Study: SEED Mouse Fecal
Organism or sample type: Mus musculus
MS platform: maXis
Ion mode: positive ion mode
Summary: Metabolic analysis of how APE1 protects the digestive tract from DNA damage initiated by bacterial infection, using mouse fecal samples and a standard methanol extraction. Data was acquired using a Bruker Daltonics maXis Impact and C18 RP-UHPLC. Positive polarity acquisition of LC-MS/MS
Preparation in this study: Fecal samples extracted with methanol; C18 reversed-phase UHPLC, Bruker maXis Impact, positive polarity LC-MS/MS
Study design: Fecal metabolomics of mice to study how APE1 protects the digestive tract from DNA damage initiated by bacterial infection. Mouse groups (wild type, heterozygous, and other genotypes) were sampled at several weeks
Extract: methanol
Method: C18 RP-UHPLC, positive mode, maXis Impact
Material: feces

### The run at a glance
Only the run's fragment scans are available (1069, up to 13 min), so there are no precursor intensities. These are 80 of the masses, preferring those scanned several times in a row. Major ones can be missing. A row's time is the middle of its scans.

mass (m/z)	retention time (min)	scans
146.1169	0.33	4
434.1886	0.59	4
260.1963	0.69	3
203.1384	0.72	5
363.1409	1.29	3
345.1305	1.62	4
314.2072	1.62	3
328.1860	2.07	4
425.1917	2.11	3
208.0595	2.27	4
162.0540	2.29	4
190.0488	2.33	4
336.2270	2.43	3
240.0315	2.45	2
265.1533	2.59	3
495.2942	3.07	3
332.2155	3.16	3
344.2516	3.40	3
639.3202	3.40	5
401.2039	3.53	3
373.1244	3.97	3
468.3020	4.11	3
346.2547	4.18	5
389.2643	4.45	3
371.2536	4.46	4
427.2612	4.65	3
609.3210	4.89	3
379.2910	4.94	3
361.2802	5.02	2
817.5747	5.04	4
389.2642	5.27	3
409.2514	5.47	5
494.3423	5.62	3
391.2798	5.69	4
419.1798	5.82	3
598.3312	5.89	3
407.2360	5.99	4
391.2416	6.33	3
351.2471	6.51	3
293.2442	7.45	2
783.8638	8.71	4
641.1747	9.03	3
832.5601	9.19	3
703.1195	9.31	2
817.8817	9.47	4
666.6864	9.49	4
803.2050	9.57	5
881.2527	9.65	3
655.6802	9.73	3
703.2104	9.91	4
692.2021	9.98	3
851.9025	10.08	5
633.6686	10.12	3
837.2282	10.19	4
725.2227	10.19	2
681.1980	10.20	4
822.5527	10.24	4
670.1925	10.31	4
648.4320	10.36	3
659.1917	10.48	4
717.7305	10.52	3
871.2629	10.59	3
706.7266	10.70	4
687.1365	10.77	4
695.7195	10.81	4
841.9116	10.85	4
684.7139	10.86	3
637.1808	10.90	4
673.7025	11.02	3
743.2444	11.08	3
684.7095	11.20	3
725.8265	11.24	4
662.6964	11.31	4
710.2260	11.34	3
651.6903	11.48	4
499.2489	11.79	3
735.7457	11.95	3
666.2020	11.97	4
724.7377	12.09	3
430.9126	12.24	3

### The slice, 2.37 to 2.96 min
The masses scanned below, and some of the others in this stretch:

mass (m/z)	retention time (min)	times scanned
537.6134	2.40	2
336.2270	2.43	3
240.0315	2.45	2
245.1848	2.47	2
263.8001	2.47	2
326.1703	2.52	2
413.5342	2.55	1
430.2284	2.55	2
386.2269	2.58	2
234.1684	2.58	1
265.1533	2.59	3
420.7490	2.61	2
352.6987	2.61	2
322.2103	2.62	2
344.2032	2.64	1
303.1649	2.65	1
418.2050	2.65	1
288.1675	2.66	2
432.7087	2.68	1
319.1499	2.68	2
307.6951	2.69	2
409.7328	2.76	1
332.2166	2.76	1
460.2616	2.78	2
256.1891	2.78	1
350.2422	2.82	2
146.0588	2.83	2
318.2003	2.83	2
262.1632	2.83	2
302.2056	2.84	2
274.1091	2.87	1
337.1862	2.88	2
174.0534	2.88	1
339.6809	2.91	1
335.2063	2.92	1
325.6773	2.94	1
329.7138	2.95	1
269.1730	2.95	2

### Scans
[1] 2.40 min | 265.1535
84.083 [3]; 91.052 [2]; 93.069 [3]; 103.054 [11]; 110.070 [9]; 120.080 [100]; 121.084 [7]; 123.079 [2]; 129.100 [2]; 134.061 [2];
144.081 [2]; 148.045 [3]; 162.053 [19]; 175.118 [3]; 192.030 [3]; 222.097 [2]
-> Tentatively Phenylalanylvaline, CC(C)C(NC(=O)C(N)Cc1ccccc1)C(=O)O or a related isomer (C14H20N2O3, [M+H]+). Confidence 0.62. Class: Carboxylic acids and derivatives.
Peaks: 103.054 = C8H7+; 120.080 = C8H10N+; 162.053 = C9H8NO2+

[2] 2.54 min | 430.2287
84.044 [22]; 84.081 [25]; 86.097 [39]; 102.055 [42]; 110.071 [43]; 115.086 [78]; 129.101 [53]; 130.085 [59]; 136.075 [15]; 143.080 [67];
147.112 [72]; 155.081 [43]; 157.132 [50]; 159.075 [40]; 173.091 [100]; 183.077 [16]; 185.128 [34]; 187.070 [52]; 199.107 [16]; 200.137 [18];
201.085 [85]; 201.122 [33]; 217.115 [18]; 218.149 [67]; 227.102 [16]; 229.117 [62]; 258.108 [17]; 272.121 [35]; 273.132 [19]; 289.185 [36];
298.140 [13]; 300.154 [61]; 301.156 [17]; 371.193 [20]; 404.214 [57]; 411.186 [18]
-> C18H32N5O7+; most likely C18H31N5O7 as [M+H]+. No structure assigned. This scan alone may not settle the call. Confidence 0.75.
Peaks: 84.044 = C4H6NO+; 84.081 = C5H10N+; 86.097 = C5H12N+; 102.055 = C4H8NO2+; 110.071 = C5H8N3+; 115.086 = C5H11N2O+; 129.101 = C6H13N2O+; 130.085 = C6H12NO2+; 136.075 = C8H10NO+; 143.080 = C6H11N2O2+; 147.112 = C6H15N2O2+; 155.081 = C7H11N2O2+; 157.132 = C8H17N2O+; 159.075 = C6H11N2O3+; 173.091 = C7H13N2O3+; 185.128 = C9H17N2O2+; 187.070 = C7H11N2O4+; 199.107 = C9H15N2O3+; 200.137 = C9H18N3O2+; 201.085 = C8H13N2O4+; 201.122 = C9H17N2O3+; 218.149 = C9H20N3O3+; 227.102 = C10H15N2O4+; 229.117 = C10H17N2O4+; 273.132 = C13H21O6+; 289.185 = C12H25N4O4+; 300.154 = C13H22N3O5+; 371.193 = C16H27N4O6+; 404.214 = C16H30N5O7+

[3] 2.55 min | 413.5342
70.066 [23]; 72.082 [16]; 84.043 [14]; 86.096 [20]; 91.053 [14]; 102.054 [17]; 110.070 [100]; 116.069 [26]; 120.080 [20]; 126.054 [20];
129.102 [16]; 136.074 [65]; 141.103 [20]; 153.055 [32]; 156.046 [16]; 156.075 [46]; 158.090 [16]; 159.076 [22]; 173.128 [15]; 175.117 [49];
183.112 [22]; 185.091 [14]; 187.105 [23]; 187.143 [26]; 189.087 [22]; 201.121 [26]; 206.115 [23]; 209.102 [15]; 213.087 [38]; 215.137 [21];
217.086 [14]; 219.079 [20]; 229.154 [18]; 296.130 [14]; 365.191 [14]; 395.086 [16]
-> By mass alone: 116.069 C5H10NO2+, 102.054 C4H8NO2+, 86.096 C5H12N+, 72.082 C4H10N+, 70.066 C4H8N+.

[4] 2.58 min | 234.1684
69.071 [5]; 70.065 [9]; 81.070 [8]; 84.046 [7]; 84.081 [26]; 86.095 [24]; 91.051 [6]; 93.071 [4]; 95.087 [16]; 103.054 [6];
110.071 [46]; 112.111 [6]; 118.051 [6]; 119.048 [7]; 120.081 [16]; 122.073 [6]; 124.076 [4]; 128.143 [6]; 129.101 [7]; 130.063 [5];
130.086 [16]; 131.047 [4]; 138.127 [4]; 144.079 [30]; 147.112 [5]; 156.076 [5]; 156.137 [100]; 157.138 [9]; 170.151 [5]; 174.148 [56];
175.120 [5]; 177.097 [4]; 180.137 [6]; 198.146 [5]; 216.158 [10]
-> Ion formula probably C11H24NO4+. This scan alone may not settle the call. Confidence 0.89.
Peaks: 69.071 = C5H9+; 70.065 = C4H8N+; 81.070 = C6H9+; 84.081 = C5H10N+; 86.095 = C5H12N+; 103.054 = C8H7+; 112.111 = C7H14N+; 118.051 = C4H8NO3+; 119.048 = C8H7O+; 120.081 = C8H10N+; 124.076 = C7H10NO+; 128.143 = C8H18N+; 130.086 = C6H12NO2+; 138.127 = C9H16N+; 156.137 = C9H18NO+; 174.148 = C9H20NO2+; 180.137 = C11H18NO+; 198.146 = C11H20NO2+; 216.158 = C11H22NO3+

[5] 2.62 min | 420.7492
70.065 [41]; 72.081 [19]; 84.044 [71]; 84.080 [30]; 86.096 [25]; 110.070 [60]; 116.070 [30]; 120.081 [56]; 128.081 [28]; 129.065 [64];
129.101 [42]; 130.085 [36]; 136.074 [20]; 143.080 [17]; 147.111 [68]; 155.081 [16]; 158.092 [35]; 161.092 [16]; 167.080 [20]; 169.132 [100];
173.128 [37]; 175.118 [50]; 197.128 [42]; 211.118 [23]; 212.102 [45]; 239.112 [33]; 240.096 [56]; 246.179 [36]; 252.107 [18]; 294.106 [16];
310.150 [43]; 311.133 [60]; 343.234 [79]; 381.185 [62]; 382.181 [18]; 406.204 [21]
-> By mass alone: 120.081 C8H10N+, 116.070 C5H10NO2+, 86.096 C5H12N+, 84.080 C5H10N+, 72.081 C4H10N+, 70.065 C4H8N+.

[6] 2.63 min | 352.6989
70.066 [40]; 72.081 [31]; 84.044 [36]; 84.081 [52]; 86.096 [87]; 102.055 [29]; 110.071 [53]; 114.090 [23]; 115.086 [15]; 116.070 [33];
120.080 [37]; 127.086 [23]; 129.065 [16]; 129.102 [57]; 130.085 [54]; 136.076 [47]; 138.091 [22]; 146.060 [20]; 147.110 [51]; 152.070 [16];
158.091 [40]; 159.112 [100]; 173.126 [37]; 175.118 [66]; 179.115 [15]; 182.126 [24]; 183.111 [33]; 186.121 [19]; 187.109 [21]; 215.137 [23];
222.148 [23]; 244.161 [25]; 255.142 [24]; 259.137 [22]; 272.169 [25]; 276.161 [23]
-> By mass alone: 147.110 C6H15N2O2+, 116.070 C5H10NO2+, 115.086 C5H11N2O+, 102.055 C4H8NO2+, 86.096 C5H12N+, 84.081 C5H10N+, 84.044 C4H6NO+, 72.081 C4H10N+, 70.066 C4H8N+.

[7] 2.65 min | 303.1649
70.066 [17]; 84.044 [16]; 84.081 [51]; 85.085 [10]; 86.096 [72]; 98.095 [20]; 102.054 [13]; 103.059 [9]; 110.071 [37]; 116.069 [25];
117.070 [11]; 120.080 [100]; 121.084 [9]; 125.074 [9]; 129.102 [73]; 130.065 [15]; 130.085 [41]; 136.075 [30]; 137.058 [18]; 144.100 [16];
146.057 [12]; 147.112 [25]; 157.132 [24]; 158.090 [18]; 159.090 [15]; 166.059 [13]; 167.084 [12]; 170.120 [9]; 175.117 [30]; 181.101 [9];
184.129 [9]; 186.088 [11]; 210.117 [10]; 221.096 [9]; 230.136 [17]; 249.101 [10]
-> By mass alone: 130.065 C9H8N+, 116.069 C5H10NO2+, 102.054 C4H8NO2+, 98.095 C6H12N+, 86.096 C5H12N+, 84.081 C5H10N+, 70.066 C4H8N+.

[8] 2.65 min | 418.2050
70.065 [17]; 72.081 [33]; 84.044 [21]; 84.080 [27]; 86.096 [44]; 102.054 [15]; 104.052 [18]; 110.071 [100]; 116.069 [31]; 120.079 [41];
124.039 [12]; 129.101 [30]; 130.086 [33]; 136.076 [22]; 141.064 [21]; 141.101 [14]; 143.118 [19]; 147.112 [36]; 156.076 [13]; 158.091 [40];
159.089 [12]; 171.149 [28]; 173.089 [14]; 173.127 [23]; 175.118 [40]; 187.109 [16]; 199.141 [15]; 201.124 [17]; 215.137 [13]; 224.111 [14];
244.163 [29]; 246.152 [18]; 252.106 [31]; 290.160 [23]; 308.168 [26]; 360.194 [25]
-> By mass alone: 116.069 C5H10NO2+, 102.054 C4H8NO2+, 86.096 C5H12N+, 84.080 C5H10N+, 84.044 C4H6NO+, 72.081 C4H10N+, 70.065 C4H8N+.

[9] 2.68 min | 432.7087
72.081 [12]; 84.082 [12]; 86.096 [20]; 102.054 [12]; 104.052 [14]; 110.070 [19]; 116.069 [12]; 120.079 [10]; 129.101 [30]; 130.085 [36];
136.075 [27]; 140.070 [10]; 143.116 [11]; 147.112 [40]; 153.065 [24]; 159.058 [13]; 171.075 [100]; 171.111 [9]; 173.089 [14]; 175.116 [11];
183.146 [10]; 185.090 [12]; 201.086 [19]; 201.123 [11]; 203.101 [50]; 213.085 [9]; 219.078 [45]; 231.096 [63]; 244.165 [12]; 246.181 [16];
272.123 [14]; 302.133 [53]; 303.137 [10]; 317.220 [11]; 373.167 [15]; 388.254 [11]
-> By mass alone: 116.069 C5H10NO2+, 102.054 C4H8NO2+, 86.096 C5H12N+, 84.082 C5H10N+, 72.081 C4H10N+.

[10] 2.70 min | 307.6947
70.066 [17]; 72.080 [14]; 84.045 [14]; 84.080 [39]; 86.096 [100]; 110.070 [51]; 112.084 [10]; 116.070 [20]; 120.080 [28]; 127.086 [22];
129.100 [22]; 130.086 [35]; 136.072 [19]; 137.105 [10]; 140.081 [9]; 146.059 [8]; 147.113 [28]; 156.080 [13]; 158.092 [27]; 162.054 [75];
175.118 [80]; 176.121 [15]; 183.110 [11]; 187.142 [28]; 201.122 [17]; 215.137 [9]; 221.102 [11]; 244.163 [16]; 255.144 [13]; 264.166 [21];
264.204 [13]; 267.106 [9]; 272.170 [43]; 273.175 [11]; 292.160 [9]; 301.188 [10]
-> By mass alone: 86.096 C5H12N+, 84.080 C5H10N+, 84.045 C4H6NO+, 72.080 C4H10N+, 70.066 C4H8N+.

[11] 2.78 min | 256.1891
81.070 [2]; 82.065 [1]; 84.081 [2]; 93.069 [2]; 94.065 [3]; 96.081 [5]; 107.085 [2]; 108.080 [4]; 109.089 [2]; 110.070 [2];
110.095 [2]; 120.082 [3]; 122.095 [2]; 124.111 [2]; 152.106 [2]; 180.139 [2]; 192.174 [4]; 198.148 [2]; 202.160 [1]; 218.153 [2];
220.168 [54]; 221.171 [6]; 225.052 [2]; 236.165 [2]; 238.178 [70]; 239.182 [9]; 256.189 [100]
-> Level 3: related to the [M+H]+ ion of delta-Undecalactone, CCCCCCC1CCCC(=O)O1, with +C3H5NO (+71.0371 Da). 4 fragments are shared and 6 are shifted. Likely C14H25NO3, observed as [M+H]+. The formula is firmer than the structure.
Peaks: 93.069 = C7H9+; 107.085 = C8H11+; 180.139 = C11H18NO+; 220.168 = C14H22NO+; 238.178 = C14H24NO2+; 256.189 = precursor

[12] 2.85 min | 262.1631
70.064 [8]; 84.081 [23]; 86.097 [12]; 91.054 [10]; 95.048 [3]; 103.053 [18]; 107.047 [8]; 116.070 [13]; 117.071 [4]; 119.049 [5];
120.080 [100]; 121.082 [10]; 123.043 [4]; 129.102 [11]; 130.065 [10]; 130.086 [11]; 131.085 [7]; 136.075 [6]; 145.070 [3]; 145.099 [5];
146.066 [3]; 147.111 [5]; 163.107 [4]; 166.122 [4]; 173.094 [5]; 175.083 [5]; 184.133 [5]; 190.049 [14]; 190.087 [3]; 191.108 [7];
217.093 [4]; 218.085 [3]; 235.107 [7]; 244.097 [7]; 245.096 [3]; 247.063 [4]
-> C12H24NO5+; most likely C12H23NO5 as [M+H]+. No structure assigned. This scan alone may not settle the call. Confidence 0.79.
Peaks: 70.064 = C4H8N+; 84.081 = C5H10N+; 86.097 = C5H12N+; 91.054 = C7H7+; 103.053 = C8H7+; 107.047 = C7H7O+; 116.070 = C5H10NO2+; 119.049 = C8H7O+; 120.080 = C8H10N+; 123.043 = C7H7O2+; 130.065 = C9H8N+; 130.086 = C6H12NO2+; 131.085 = C10H11+; 136.075 = C8H10NO+; 145.099 = C11H13+; 173.094 = C12H13O+; 184.133 = C10H18NO2+

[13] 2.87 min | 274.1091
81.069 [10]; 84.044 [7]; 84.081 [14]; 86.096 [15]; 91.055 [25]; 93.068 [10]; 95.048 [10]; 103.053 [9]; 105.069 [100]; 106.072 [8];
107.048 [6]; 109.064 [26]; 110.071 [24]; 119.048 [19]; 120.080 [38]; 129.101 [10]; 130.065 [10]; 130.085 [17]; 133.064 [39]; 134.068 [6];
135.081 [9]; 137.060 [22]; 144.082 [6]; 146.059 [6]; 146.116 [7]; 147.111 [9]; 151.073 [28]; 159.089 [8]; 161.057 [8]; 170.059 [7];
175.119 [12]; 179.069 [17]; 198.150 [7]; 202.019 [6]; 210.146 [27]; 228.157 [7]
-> By mass alone: 130.065 C9H8N+, 86.096 C5H12N+, 84.081 C5H10N+. Tentative formulas, best first: C15H16NO4+, score 0.41; C12H20NO4S+, score 0.27.

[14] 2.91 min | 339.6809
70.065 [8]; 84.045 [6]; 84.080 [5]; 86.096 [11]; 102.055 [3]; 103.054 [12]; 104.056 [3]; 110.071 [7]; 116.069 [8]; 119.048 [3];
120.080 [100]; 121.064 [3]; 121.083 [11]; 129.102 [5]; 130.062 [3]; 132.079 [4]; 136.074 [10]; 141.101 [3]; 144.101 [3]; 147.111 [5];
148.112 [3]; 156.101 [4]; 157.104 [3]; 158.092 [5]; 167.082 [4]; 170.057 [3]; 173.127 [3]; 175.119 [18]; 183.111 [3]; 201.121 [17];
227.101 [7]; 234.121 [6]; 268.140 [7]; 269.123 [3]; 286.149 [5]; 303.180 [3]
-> By mass alone: 116.069 C5H10NO2+, 103.054 C8H7+, 86.096 C5H12N+, 84.080 C5H10N+, 84.045 C4H6NO+, 70.065 C4H8N+.

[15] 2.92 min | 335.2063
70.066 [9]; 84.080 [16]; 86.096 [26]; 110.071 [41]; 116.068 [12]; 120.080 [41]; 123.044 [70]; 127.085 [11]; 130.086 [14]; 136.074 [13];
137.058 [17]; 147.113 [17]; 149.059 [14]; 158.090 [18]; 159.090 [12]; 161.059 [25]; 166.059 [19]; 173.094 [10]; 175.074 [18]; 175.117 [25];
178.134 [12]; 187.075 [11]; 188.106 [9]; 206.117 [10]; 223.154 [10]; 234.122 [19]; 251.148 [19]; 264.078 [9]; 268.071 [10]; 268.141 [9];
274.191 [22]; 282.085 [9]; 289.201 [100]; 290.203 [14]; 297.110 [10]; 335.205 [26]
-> Neutral losses: CH2O2 to 289.201. By mass alone: 116.068 C5H10NO2+, 86.096 C5H12N+, 84.080 C5H10N+, 70.066 C4H8N+. Tentative formulas, best first: C17H27N4O3+, score 0.43.

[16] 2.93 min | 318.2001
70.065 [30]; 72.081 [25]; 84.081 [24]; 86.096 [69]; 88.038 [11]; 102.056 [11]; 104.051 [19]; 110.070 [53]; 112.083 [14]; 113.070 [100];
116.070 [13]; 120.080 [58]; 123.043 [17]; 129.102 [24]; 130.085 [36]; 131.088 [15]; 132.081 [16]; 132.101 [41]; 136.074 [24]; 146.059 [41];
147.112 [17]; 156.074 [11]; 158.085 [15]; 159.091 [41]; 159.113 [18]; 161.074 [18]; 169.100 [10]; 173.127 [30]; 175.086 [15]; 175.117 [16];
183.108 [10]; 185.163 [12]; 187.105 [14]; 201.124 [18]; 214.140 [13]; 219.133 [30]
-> Ion formula probably C14H28N3O5+. Confidence 0.70.
Peaks: 70.065 = C4H8N+; 72.081 = C4H10N+; 84.081 = C5H10N+; 86.096 = C5H12N+; 88.038 = C3H6NO2+; 102.056 = C4H8NO2+; 110.070 = C5H8N3+; 113.070 = C5H9N2O+; 116.070 = C5H10NO2+; 120.080 = C8H10N+; 123.043 = C7H7O2+; 129.102 = C6H13N2O+; 130.085 = C6H12NO2+; 132.081 = C9H10N+; 132.101 = C6H14NO2+; 136.074 = C8H10NO+; 146.059 = C9H8NO+; 147.112 = C6H15N2O2+; 156.074 = C6H10N3O2+; 159.091 = C10H11N2+; 159.113 = C7H15N2O2+; 169.100 = C13H13+; 173.127 = C8H17N2O2+; 185.163 = C10H21N2O+; 187.105 = C8H15N2O3+; 214.140 = C11H20NO3+; 219.133 = C9H19N2O4+

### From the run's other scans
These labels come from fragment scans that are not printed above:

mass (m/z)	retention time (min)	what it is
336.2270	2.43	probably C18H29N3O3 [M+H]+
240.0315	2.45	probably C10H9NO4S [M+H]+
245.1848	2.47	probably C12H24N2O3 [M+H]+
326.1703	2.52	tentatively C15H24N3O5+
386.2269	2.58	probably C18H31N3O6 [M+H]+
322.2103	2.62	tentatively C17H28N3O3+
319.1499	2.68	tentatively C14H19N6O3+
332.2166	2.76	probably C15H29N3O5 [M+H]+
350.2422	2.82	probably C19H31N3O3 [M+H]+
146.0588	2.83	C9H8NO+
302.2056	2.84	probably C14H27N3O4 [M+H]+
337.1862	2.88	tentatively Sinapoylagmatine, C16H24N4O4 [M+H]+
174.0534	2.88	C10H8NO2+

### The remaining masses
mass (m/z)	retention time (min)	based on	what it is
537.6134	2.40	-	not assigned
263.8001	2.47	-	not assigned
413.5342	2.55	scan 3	not assigned
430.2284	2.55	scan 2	probably C18H31N5O7 [M+H]+
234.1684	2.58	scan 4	tentatively C11H24NO4+
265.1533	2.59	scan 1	tentatively Phenylalanylvaline or an isomer, C14H20N2O3 [M+H]+
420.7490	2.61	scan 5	not assigned
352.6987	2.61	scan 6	not assigned
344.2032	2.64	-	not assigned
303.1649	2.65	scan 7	not assigned
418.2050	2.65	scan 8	not assigned
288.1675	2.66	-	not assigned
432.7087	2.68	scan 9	not assigned
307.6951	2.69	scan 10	not assigned
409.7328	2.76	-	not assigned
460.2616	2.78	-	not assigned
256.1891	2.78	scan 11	probably C14H25NO3 [M+H]+
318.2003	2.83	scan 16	tentatively C14H28N3O5+
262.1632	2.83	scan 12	probably C12H23NO5 [M+H]+
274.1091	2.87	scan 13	not assigned
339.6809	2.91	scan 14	not assigned
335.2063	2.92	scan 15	not assigned
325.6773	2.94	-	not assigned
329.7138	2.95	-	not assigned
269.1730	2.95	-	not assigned